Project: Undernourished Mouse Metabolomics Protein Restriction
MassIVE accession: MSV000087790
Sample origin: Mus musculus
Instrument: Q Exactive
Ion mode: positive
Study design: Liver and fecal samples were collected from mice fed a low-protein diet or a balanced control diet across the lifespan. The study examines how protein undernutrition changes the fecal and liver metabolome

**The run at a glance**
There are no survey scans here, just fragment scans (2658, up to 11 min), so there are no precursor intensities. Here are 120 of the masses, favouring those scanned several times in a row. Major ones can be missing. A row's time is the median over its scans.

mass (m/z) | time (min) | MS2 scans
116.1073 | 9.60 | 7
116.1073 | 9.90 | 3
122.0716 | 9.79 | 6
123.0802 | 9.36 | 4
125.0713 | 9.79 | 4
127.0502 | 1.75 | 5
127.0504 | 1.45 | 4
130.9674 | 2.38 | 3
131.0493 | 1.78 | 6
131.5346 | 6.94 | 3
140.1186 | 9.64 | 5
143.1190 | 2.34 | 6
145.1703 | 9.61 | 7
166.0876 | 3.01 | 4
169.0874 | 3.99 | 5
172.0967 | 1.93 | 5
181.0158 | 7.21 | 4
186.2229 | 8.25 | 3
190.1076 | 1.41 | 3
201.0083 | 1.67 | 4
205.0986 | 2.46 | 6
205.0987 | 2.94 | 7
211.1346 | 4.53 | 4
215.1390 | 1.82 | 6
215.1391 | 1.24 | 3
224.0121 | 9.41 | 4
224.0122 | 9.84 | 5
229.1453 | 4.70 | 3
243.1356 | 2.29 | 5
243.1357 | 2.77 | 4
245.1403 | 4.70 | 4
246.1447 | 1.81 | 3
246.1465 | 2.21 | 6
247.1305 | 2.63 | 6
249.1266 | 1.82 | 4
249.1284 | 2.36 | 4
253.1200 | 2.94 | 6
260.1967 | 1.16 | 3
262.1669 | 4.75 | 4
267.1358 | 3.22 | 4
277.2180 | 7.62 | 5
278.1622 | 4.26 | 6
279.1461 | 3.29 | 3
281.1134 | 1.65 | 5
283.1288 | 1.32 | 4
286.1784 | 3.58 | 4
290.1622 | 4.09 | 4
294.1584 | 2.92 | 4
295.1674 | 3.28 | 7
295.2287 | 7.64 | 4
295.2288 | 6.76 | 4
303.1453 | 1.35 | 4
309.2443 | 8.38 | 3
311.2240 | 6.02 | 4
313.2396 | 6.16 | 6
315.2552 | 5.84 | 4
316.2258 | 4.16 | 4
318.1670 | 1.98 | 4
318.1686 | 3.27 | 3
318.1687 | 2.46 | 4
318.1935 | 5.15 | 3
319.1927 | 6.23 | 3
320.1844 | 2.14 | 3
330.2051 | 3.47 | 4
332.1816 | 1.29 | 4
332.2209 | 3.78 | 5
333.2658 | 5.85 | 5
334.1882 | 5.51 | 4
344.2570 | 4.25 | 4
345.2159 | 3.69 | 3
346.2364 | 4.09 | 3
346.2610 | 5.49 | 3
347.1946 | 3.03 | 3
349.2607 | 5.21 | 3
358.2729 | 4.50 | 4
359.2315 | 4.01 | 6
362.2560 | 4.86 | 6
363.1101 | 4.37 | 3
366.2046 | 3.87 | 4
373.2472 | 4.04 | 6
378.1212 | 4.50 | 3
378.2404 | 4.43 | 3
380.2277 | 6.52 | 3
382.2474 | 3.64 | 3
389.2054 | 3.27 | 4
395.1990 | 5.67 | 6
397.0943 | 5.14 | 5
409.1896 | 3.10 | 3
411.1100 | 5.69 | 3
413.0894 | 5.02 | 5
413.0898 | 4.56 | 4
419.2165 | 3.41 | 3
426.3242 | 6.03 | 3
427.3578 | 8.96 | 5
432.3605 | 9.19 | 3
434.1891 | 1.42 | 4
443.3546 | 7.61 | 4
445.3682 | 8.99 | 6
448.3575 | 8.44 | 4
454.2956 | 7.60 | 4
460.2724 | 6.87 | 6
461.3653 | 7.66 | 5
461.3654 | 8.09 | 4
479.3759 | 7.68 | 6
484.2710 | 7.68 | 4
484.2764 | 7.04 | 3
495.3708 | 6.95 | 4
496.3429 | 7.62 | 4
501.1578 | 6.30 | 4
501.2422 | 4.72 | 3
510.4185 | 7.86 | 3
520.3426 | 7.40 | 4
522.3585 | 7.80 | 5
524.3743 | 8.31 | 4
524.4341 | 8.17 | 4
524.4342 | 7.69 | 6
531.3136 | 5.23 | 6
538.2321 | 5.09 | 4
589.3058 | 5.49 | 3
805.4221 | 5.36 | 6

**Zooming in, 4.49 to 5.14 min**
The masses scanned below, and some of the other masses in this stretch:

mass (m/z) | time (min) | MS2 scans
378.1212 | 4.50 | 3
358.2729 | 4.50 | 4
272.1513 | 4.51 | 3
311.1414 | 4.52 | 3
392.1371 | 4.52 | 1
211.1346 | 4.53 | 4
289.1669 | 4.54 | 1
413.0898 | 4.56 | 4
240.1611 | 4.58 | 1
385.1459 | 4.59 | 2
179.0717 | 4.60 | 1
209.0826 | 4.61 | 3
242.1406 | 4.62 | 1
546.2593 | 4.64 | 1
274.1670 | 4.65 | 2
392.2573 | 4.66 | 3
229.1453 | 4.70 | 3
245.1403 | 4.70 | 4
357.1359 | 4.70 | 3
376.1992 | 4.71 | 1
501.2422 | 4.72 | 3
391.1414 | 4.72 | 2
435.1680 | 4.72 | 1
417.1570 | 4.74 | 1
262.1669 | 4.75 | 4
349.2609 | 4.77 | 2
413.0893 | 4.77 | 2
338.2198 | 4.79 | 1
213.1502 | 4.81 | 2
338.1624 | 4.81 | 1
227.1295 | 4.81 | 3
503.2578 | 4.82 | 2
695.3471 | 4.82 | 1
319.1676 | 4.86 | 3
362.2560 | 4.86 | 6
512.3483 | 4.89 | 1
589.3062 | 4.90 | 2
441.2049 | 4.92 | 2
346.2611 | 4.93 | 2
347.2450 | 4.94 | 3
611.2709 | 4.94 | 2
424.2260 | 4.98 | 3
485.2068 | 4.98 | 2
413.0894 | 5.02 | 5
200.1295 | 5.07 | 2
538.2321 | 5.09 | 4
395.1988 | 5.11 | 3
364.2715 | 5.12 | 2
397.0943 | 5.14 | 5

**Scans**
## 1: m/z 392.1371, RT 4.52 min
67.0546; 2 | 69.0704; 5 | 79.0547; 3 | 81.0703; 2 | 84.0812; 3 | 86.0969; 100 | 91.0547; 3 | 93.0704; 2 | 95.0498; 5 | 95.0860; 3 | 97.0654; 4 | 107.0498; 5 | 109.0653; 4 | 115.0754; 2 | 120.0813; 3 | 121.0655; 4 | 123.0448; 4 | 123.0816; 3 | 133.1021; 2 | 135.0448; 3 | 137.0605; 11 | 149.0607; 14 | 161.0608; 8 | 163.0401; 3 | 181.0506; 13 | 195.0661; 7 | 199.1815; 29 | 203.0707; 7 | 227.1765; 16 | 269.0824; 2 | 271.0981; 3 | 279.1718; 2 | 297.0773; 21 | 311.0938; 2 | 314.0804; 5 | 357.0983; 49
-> The ion is C19H22NO8+. Confidence 0.96.
Annotated peaks: 69.0704: C5H9+; 95.0498: C6H7O+; 107.0498: C7H7O+; 121.0655: C8H9O+; 137.0605: C8H9O2+; 149.0607: C9H9O2+; 161.0608: C10H9O2+; 181.0506: C9H9O4+; 195.0661: C10H11O4+; 203.0707: C12H11O3+; 297.0773: C17H13O5+; 357.0983: C19H17O7+ loss of H2O + NH3

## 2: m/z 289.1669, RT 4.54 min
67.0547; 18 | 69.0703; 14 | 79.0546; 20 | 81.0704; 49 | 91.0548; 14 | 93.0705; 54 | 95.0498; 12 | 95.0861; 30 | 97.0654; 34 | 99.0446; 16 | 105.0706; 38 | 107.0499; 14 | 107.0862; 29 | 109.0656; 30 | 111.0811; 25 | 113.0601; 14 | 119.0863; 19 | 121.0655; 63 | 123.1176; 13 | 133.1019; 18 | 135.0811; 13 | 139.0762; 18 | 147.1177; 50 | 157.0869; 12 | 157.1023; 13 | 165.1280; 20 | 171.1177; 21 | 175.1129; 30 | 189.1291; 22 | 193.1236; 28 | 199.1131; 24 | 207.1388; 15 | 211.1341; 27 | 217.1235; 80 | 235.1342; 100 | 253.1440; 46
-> Ion C14H25O6+, likely [M+H]+ of C14H24O6; structure open. Confidence 0.97.
Ranked candidates for C14H24O6 [M+H]+: 3,10-dihydroxy-4,9-dimethyldodec-6-enedioic acid, CC(CC=CCC(C)C(O)CC(=O)O)C(O)CC(=O)O 30%; other 70%
Annotated peaks: 67.0547: C5H7+; 69.0703: C5H9+; 79.0546: C6H7+; 81.0704: C6H9+; 91.0548: C7H7+; 93.0705: C7H9+; 95.0498: C6H7O+; 95.0861: C7H11+; 97.0654: C6H9O+; 99.0446: C5H7O2+; 105.0706: C8H9+; 107.0499: C7H7O+; 107.0862: C8H11+; 109.0656: C7H9O+; 111.0811: C7H11O+; 113.0601: C6H9O2+; 119.0863: C9H11+; 121.0655: C8H9O+; 123.1176: C9H15+; 133.1019: C10H13+; 135.0811: C9H11O+; 139.0762: C8H11O2+; 147.1177: C11H15+; 157.0869: C8H13O3+; 157.1023: C12H13+; 165.1280: C11H17O+; 171.1177: C13H15+; 175.1129: C12H15O+; 189.1291: C13H17O+; 193.1236: C12H17O2+; 199.1131: C14H15O+; 207.1388: C13H19O2+; 211.1341: C12H19O3+ loss of C2H6O3; 217.1235: C14H17O2+; 235.1342: C14H19O3+ loss of 3 H2O; 253.1440: C14H21O4+ loss of 2 H2O

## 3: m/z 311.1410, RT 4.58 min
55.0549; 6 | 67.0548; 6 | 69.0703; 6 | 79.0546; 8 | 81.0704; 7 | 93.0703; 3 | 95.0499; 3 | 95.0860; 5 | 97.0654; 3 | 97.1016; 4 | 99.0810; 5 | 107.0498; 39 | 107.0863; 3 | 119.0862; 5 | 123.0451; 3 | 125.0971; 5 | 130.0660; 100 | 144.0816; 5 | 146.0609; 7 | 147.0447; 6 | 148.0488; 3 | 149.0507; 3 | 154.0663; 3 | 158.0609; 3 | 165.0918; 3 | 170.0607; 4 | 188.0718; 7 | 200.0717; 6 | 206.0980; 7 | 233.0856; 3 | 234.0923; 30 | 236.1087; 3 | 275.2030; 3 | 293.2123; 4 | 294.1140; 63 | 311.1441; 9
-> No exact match. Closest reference: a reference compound, O=C(O)C(Cc1c[nH]c2ccccc12)NCc1ccco1 ([M+H]+ 285.1234), shifted by +26.0157 (+C2H2). Likely C18H18N2O3, observed as [M+H]+. The formula is firmer than the structure.
Annotated peaks: 79.0546: C6H7+; 107.0498: C7H7O+; 130.0660: C9H8N+; 144.0816: C10H10N+; 146.0609: C9H8NO+; 154.0663: C11H8N+; 158.0609: C10H8NO+; 188.0718: C11H10NO2+; 200.0717: C12H10NO2+; 206.0980: C15H12N+; 234.0923: C16H12NO+ loss of C2H7NO2; 236.1087: C16H14NO+ loss of C2H5NO2; 294.1140: C18H16NO3+ loss of NH3; 311.1441: precursor

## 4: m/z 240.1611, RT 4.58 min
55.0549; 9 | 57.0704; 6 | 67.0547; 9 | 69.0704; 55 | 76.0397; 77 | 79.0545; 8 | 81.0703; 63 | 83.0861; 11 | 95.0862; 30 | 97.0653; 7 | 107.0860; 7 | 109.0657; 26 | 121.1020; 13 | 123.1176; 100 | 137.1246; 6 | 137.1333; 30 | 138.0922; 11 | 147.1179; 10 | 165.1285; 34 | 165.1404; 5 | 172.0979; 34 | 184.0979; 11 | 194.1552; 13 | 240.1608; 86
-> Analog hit: 3-hydroxynonanoyl glycine | CCCCCCC(O)CC(=O)NCC(=O)O | [M+H-H2O]+ | delta +26.0157 | +C2H2. That gives C13H22NO3+. The formula is firmer than the structure.
Annotated peaks: 55.0549: C4H7+; 57.0704: C4H9+; 67.0547: C5H7+; 69.0704: C5H9+; 76.0397: C2H6NO2+; 79.0545: C6H7+; 81.0703: C6H9+; 83.0861: C6H11+; 95.0862: C7H11+; 97.0653: C6H9O+; 107.0860: C8H11+; 109.0657: C7H9O+; 121.1020: C9H13+; 123.1176: C9H15+; 137.1333: C10H17+; 138.0922: C8H12NO+; 147.1179: C11H15+ loss of C2H7NO3; 165.1285: C11H17O+ loss of C2H5NO2; 194.1552: C12H20NO+ loss of CH2O2; 240.1608: precursor

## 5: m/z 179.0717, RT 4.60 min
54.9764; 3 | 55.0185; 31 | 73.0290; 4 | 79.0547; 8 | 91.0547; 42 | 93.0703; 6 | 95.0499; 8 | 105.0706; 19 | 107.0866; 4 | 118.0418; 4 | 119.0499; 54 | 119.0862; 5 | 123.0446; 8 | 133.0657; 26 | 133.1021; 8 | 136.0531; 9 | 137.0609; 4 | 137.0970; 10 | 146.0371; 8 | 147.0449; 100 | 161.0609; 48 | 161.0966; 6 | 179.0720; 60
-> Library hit: Coniferyl aldehyde; C10H10O3; [M+H]+; COc1cc(C=CC=O)ccc1O.
Annotated peaks: 79.0547: C6H7+; 91.0547: C7H7+ benzyl/tropylium; 95.0499: C6H7O+ loss of C4H4O2; 105.0706: C8H9+ loss of C2H2O3; 119.0499: C8H7O+ loss of C2H4O2; 123.0446: C7H7O2+ (piece *c1ccc(O)c(OC)c1); 133.0657: C9H9O+ loss of CH2O2; 137.0609: C8H9O2+ loss of C2H2O; 147.0449: C9H7O2+ coumaroyl acylium; 161.0609: C10H9O2+ loss of H2O; 179.0720: precursor

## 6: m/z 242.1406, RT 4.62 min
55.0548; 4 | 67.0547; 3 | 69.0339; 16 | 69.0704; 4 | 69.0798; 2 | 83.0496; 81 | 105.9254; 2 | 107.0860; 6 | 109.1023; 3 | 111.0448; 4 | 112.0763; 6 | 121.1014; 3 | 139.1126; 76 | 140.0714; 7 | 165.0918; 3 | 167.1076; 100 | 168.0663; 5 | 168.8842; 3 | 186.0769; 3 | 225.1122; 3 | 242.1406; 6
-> The ion is C12H20NO4+. Confidence 1.00.
Annotated peaks: 69.0339: C4H5O+; 69.0704: C5H9+; 83.0496: C5H7O+; 107.0860: C8H11+; 112.0763: C6H10NO+; 139.1126: C9H15O+; 140.0714: C7H10NO2+; 167.1076: C10H15O2+ loss of C2H5NO2; 168.0663: C8H10NO3+ loss of C4H10O; 242.1406: precursor

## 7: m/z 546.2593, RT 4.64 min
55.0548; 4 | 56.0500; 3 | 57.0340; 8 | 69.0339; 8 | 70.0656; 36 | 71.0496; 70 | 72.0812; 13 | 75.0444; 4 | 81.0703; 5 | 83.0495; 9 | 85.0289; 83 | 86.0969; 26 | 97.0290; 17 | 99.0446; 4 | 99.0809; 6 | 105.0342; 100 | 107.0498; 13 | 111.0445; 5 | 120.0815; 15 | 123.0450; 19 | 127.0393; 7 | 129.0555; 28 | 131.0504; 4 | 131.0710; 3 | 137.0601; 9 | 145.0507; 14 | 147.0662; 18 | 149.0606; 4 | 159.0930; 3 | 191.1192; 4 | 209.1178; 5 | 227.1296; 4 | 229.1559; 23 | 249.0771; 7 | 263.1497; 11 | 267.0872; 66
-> The ion is C25H40NO12+. Confidence 0.95.
Annotated peaks: 55.0548: C4H7+; 57.0340: C3H5O+; 69.0339: C4H5O+; 71.0496: C4H7O+; 75.0444: C3H7O2+; 81.0703: C6H9+; 83.0495: C5H7O+; 85.0289: C4H5O2+; 97.0290: C5H5O2+; 99.0809: C6H11O+; 105.0342: C7H5O+; 107.0498: C7H7O+; 111.0445: C6H7O2+; 123.0450: C7H7O2+; 127.0393: C6H7O3+; 129.0555: C6H9O3+; 137.0601: C8H9O2+; 145.0507: C6H9O4+; 147.0662: C6H11O4+; 149.0606: C9H9O2+; 209.1178: C12H17O3+; 227.1296: C12H19O4+; 249.0771: C13H13O5+; 263.1497: C12H23O6+; 267.0872: C13H15O6+

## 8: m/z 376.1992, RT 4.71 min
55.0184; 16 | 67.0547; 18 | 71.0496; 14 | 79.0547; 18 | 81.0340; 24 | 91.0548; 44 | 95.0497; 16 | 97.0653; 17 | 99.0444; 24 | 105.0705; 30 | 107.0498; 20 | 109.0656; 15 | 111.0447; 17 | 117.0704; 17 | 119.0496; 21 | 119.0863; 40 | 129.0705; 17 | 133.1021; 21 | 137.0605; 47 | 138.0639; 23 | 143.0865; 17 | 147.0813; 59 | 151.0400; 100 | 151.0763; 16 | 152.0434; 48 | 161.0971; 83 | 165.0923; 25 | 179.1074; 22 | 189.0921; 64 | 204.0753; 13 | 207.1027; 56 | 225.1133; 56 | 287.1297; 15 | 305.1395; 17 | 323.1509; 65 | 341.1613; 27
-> Ion C17H30NO8+, likely [M+NH4]+ of C17H26O8; structure open. Confidence 0.92.
Annotated peaks: 55.0184: C3H3O+; 67.0547: C5H7+; 71.0496: C4H7O+; 79.0547: C6H7+; 81.0340: C5H5O+; 91.0548: C7H7+; 95.0497: C6H7O+; 97.0653: C6H9O+; 99.0444: C5H7O2+; 105.0705: C8H9+; 107.0498: C7H7O+; 109.0656: C7H9O+; 111.0447: C6H7O2+; 117.0704: C9H9+; 119.0496: C8H7O+; 119.0863: C9H11+; 129.0705: C10H9+; 133.1021: C10H13+; 137.0605: C8H9O2+; 143.0865: C11H11+; 147.0813: C10H11O+; 151.0400: C8H7O3+; 151.0763: C9H11O2+; 161.0971: C11H13O+; 165.0923: C10H13O2+; 179.1074: C11H15O2+; 189.0921: C12H13O2+; 225.1133: C12H17O4+; 287.1297: C17H19O4+; 305.1395: C17H21O5+; 323.1509: C17H23O6+ loss of 2 H2O + NH3; 341.1613: C17H25O7+ loss of H2O + NH3

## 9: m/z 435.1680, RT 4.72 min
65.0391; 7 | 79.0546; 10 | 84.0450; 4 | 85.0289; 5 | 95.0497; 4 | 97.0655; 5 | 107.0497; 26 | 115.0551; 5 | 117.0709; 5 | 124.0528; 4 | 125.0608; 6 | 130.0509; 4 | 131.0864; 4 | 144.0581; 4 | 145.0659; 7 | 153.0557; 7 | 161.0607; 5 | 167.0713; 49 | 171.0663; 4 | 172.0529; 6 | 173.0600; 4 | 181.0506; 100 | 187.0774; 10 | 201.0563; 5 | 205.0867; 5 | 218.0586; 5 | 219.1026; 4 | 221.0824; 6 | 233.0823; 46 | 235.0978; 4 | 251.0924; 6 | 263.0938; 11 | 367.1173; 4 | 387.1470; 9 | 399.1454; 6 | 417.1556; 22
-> Ion C22H27O9+, likely [M+H]+ of C22H26O9; structure open. Confidence 0.99.
Ranked candidates for C22H26O9 [M+H]+: Ciwujiatone, COc1cc(C(=O)C2COC(c3cc(OC)c(O)c(OC)c3)C2CO)cc(OC)c1O 45%; other 55%
Annotated peaks: 65.0391: C5H5+; 79.0546: C6H7+; 85.0289: C4H5O2+; 95.0497: C6H7O+; 97.0655: C6H9O+; 107.0497: C7H7O+; 115.0551: C9H7+; 117.0709: C9H9+; 125.0608: C7H9O2+; 145.0659: C10H9O+; 153.0557: C8H9O3+; 161.0607: C10H9O2+; 167.0713: C9H11O3+; 181.0506: C9H9O4+; 187.0774: C12H11O2+; 201.0563: C12H9O3+; 205.0867: C12H13O3+; 219.1026: C13H15O3+; 221.0824: C12H13O4+; 233.0823: C13H13O4+; 251.0924: C13H15O5+; 263.0938: C14H15O5+; 387.1470: C21H23O7+ loss of CH4O2; 399.1454: C22H23O7+ loss of 2 H2O; 417.1556: C22H25O8+ loss of H2O

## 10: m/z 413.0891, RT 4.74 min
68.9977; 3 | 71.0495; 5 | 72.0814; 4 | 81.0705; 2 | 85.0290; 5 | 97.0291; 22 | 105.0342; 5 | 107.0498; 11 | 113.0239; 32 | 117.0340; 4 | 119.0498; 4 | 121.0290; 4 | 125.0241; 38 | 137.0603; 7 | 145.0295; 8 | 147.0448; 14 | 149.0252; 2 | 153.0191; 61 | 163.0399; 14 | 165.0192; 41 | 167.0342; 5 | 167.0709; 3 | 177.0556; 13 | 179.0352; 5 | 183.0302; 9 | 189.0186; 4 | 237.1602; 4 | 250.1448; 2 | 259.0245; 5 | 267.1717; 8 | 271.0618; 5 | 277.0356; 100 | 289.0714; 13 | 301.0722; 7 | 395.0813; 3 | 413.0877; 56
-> Ion C21H17O9+, likely [M+H]+ of C21H16O9; structure open. Confidence 0.94.
Annotated peaks: 71.0495: C4H7O+; 85.0290: C4H5O2+; 97.0291: C5H5O2+; 105.0342: C7H5O+; 107.0498: C7H7O+; 113.0239: C5H5O3+; 119.0498: C8H7O+; 125.0241: C6H5O3+; 137.0603: C8H9O2+; 145.0295: C9H5O2+; 147.0448: C9H7O2+; 153.0191: C7H5O4+; 163.0399: C9H7O3+; 165.0192: C8H5O4+; 167.0342: C8H7O4+; 177.0556: C10H9O3+; 179.0352: C9H7O4+; 183.0302: C8H7O5+; 259.0245: C13H7O6+; 271.0618: C15H11O5+; 277.0356: C13H9O7+; 289.0714: C15H13O6+; 301.0722: C16H13O6+; 413.0877: precursor

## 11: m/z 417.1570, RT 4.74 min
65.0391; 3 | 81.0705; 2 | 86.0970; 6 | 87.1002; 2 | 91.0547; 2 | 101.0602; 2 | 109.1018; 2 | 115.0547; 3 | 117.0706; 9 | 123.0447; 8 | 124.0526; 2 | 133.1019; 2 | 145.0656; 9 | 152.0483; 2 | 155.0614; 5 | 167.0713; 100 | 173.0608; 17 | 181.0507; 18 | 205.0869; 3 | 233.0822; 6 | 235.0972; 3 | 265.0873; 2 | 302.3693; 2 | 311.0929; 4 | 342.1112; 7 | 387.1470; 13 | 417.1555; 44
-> Elutes with scan 9, and together they fit one molecule, C22H26O9, as [M+H]+ there and [M+H-H2O]+ here. That would make the ion C22H25O8+.
Ranked candidates for C22H26O9 [M+H-H2O]+: Ciwujiatone, COc1cc(C(=O)C2COC(c3cc(OC)c(O)c(OC)c3)C2CO)cc(OC)c1O 34%; other 66%
Annotated peaks: 117.0706: C9H9+; 123.0447: C7H7O2+; 145.0656: C10H9O+; 167.0713: C9H11O3+; 173.0608: C11H9O2+; 181.0507: C9H9O4+; 233.0822: C13H13O4+; 387.1470: C21H23O7+ loss of CH2O; 417.1555: precursor

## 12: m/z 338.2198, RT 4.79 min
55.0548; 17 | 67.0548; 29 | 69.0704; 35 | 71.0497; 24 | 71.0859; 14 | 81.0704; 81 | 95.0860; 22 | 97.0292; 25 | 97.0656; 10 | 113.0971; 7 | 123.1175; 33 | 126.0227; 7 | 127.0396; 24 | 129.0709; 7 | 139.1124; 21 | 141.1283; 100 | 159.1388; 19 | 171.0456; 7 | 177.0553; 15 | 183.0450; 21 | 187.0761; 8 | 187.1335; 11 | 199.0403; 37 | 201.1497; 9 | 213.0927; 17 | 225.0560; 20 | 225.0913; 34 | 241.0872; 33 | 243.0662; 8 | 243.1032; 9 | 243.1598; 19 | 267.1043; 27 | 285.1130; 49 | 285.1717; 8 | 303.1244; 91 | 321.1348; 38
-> Ion C15H32NO7+, likely [M+NH4]+ of C15H28O7; structure open. This scan alone may not settle the call. Confidence 0.86.
Annotated peaks: 55.0548: C4H7+; 67.0548: C5H7+; 69.0704: C5H9+; 71.0497: C4H7O+; 71.0859: C5H11+; 81.0704: C6H9+; 95.0860: C7H11+; 97.0292: C5H5O2+; 97.0656: C6H9O+; 113.0971: C7H13O+; 123.1175: C9H15+; 127.0396: C6H7O3+; 129.0709: C10H9+; 139.1124: C9H15O+; 141.1283: C9H17O+; 159.1388: C9H19O2+; 177.0553: C10H9O3+; 187.1335: C10H19O3+; 201.1497: C11H21O3+; 243.1598: C13H23O4+; 285.1717: C15H25O5+ loss of 2 H2O + NH3

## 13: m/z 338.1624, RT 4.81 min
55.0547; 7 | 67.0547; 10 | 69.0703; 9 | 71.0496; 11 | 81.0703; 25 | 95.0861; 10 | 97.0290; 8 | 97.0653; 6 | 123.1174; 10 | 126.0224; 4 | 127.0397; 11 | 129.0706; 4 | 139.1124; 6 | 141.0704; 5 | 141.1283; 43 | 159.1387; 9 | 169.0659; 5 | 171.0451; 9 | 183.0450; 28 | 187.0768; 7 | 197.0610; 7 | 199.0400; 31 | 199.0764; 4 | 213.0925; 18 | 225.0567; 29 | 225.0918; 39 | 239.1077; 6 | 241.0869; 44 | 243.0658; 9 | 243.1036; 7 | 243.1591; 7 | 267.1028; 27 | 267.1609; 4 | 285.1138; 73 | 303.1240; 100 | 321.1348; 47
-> Ion C17H24NO6+, likely [M+NH4]+ of C17H20O6; structure open. Confidence 0.99.
Annotated peaks: 55.0547: C4H7+; 67.0547: C5H7+; 69.0703: C5H9+; 71.0496: C4H7O+; 81.0703: C6H9+; 95.0861: C7H11+; 97.0290: C5H5O2+; 97.0653: C6H9O+; 123.1174: C9H15+; 127.0397: C6H7O3+; 129.0706: C10H9+; 139.1124: C9H15O+; 141.0704: C11H9+; 141.1283: C9H17O+; 159.1387: C9H19O2+; 169.0659: C12H9O+; 171.0451: C11H7O2+; 183.0450: C12H7O2+; 187.0768: C12H11O2+; 213.0925: C14H13O2+; 225.0567: C14H9O3+; 225.0918: C15H13O2+; 239.1077: C16H15O2+; 241.0869: C15H13O3+; 243.0658: C14H11O4+; 243.1036: C15H15O3+; 267.1028: C17H15O3+; 285.1138: C17H17O4+ loss of 2 H2O + NH3; 303.1240: C17H19O5+ loss of H2O + NH3; 321.1348: C17H21O6+ loss of NH3

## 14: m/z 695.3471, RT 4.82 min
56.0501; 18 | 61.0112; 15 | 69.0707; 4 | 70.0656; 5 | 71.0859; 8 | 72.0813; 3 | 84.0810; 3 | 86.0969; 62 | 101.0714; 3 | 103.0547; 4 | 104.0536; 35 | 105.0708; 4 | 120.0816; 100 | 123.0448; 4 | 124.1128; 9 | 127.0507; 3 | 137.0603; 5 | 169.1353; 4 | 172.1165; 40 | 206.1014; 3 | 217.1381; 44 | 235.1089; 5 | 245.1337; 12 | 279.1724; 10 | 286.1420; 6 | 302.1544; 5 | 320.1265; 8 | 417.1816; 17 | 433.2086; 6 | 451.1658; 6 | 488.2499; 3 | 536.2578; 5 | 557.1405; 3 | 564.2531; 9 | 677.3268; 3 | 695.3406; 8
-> Best ion formula, uncertain: C32H51N6O9S+. Confidence 0.52.
Annotated peaks: 56.0501: C3H6N+; 61.0112: C2H5S+; 69.0707: C5H9+; 70.0656: C4H8N+; 71.0859: C5H11+; 86.0969: C5H12N+; 104.0536: C4H10NS+; 120.0816: C8H10N+; 124.1128: C8H14N+; 172.1165: C9H18NS+; 217.1381: C10H21N2OS+; 235.1089: C12H15N2O3+; 279.1724: C15H23N2O3+; 286.1420: C12H20N3O5+; 695.3406: precursor

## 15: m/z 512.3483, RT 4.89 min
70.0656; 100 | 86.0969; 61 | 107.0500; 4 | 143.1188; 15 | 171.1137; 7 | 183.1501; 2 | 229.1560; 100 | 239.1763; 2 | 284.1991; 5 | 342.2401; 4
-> Ion C25H46N5O6+, likely [M+H]+ of C25H45N5O6; structure open. Confidence 0.99.
Annotated peaks: 70.0656: C4H8N+; 86.0969: C5H12N+; 107.0500: C7H7O+; 143.1188: C7H15N2O+; 171.1137: C8H15N2O2+; 229.1560: C11H21N2O3+; 284.1991: C14H26N3O3+; 342.2401: C17H32N3O4+

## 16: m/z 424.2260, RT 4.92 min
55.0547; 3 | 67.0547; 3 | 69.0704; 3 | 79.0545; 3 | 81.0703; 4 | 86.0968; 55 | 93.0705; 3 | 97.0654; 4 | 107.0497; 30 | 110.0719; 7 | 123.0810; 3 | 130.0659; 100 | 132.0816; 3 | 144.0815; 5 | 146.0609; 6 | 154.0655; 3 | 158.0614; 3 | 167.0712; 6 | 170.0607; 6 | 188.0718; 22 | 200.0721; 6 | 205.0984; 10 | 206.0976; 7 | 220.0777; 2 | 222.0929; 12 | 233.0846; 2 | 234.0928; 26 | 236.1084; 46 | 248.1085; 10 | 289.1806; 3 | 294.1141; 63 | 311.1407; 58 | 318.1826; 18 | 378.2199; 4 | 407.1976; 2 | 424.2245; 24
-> Ion C24H30N3O4+, likely [M+H]+ of C24H29N3O4; structure open. Confidence 0.96. Class: Carboxylic acids and derivatives.
Annotated peaks: 81.0703: C6H9+; 86.0968: C5H12N+; 107.0497: C7H7O+; 110.0719: C5H8N3+; 130.0659: C9H8N+; 144.0815: C10H10N+; 146.0609: C9H8NO+; 167.0712: C9H11O3+; 170.0607: C11H8NO+; 188.0718: C11H10NO2+; 200.0721: C12H10NO2+; 205.0984: C11H13N2O2+; 206.0976: C15H12N+; 222.0929: C15H12NO+; 234.0928: C16H12NO+; 236.1084: C16H14NO+; 248.1085: C17H14NO+; 294.1141: C18H16NO3+; 311.1407: C18H19N2O3+; 318.1826: C17H24N3O3+; 378.2199: C23H28N3O2+ loss of CH2O2; 424.2245: precursor

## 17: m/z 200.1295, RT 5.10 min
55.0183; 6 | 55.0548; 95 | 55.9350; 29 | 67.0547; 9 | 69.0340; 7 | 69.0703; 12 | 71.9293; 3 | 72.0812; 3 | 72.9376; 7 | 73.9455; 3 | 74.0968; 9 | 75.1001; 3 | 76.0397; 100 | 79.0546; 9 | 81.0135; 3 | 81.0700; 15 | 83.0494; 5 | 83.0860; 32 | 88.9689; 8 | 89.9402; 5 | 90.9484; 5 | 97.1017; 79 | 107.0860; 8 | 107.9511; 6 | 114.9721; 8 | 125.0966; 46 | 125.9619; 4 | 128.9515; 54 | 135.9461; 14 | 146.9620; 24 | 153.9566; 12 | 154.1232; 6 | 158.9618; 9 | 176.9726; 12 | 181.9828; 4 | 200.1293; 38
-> The ion is C10H18NO3+. Confidence 1.00. Class: Carboxylic acids and derivatives.
Annotated peaks: 55.0183: C3H3O+; 55.0548: C4H7+; 67.0547: C5H7+; 69.0340: C4H5O+; 69.0703: C5H9+; 74.0968: C4H12N+; 76.0397: C2H6NO2+; 79.0546: C6H7+; 81.0700: C6H9+; 83.0494: C5H7O+; 83.0860: C6H11+; 97.1017: C7H13+; 107.0860: C8H11+ loss of C2H7NO3; 125.0966: C8H13O+ loss of C2H5NO2; 154.1232: C9H16NO+ loss of CH2O2; 200.1293: precursor

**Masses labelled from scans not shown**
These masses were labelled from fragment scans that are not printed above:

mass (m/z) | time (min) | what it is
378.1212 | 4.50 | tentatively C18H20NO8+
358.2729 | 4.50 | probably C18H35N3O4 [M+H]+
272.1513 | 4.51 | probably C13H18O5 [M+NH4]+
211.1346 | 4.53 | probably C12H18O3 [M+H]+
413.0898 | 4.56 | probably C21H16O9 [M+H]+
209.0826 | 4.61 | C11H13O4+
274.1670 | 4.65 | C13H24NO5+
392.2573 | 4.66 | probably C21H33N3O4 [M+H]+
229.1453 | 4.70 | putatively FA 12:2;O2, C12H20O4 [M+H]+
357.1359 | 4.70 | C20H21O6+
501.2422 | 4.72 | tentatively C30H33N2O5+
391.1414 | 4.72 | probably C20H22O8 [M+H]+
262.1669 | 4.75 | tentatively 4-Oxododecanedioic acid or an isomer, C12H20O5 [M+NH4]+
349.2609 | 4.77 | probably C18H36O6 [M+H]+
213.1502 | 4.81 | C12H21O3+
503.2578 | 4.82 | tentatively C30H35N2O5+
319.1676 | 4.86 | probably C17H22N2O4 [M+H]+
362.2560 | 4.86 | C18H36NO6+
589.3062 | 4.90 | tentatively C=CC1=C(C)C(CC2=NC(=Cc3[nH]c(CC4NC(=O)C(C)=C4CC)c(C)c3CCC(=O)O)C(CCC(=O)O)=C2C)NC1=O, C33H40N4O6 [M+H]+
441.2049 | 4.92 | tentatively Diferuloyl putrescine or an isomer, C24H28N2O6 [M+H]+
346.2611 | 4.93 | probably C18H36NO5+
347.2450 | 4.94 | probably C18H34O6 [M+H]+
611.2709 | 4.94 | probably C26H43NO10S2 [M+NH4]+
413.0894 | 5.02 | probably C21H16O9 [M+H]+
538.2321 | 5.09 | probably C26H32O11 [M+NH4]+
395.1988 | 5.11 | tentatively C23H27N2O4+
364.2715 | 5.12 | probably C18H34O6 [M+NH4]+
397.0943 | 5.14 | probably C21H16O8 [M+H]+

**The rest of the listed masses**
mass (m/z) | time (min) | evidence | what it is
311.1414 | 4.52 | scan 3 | probably C18H18N2O3 [M+H]+
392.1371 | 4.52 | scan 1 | C19H22NO8+
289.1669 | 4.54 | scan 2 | probably C14H24O6 [M+H]+
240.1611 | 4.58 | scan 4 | C13H22NO3+
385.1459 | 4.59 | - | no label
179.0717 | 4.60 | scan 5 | putatively Coniferyl aldehyde, C10H10O3 [M+H]+
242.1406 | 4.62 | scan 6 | C12H20NO4+
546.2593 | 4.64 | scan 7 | C25H40NO12+
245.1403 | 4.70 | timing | probably [M+H]+ of the molecule that gives 262.1669 (tentatively 4-Oxododecanedioic acid or an isomer)
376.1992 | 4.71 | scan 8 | probably C17H26O8 [M+NH4]+
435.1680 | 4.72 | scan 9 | probably C22H26O9 [M+H]+
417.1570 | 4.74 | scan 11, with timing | probably [M+H-H2O]+ of the molecule that gives 435.1680 (C22H26O9)
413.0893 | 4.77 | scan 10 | probably C21H16O9 [M+H]+
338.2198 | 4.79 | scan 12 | probably C15H28O7 [M+NH4]+
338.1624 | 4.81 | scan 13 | probably C17H20O6 [M+NH4]+
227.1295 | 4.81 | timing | probably [M+H-H2O]+ of the molecule that gives 262.1669 (tentatively 4-Oxododecanedioic acid or an isomer)
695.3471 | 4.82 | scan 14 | tentatively C32H51N6O9S+
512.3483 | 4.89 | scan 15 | probably C25H45N5O6 [M+H]+
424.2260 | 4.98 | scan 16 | probably C24H29N3O4 [M+H]+
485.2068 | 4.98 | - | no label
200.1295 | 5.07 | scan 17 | C10H18NO3+

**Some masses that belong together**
- At 4.72 min, 2 masses probably come from one molecule, C22H26O9: 435.1680 [M+H]+ and 417.1570 [M+H-H2O]+.
- At 4.75 min, 3 masses probably come from one molecule, tentatively 4-Oxododecanedioic acid or an isomer (C12H20O5): 262.1669 [M+NH4]+, 245.1403 [M+H]+ and 227.1295 [M+H-H2O]+.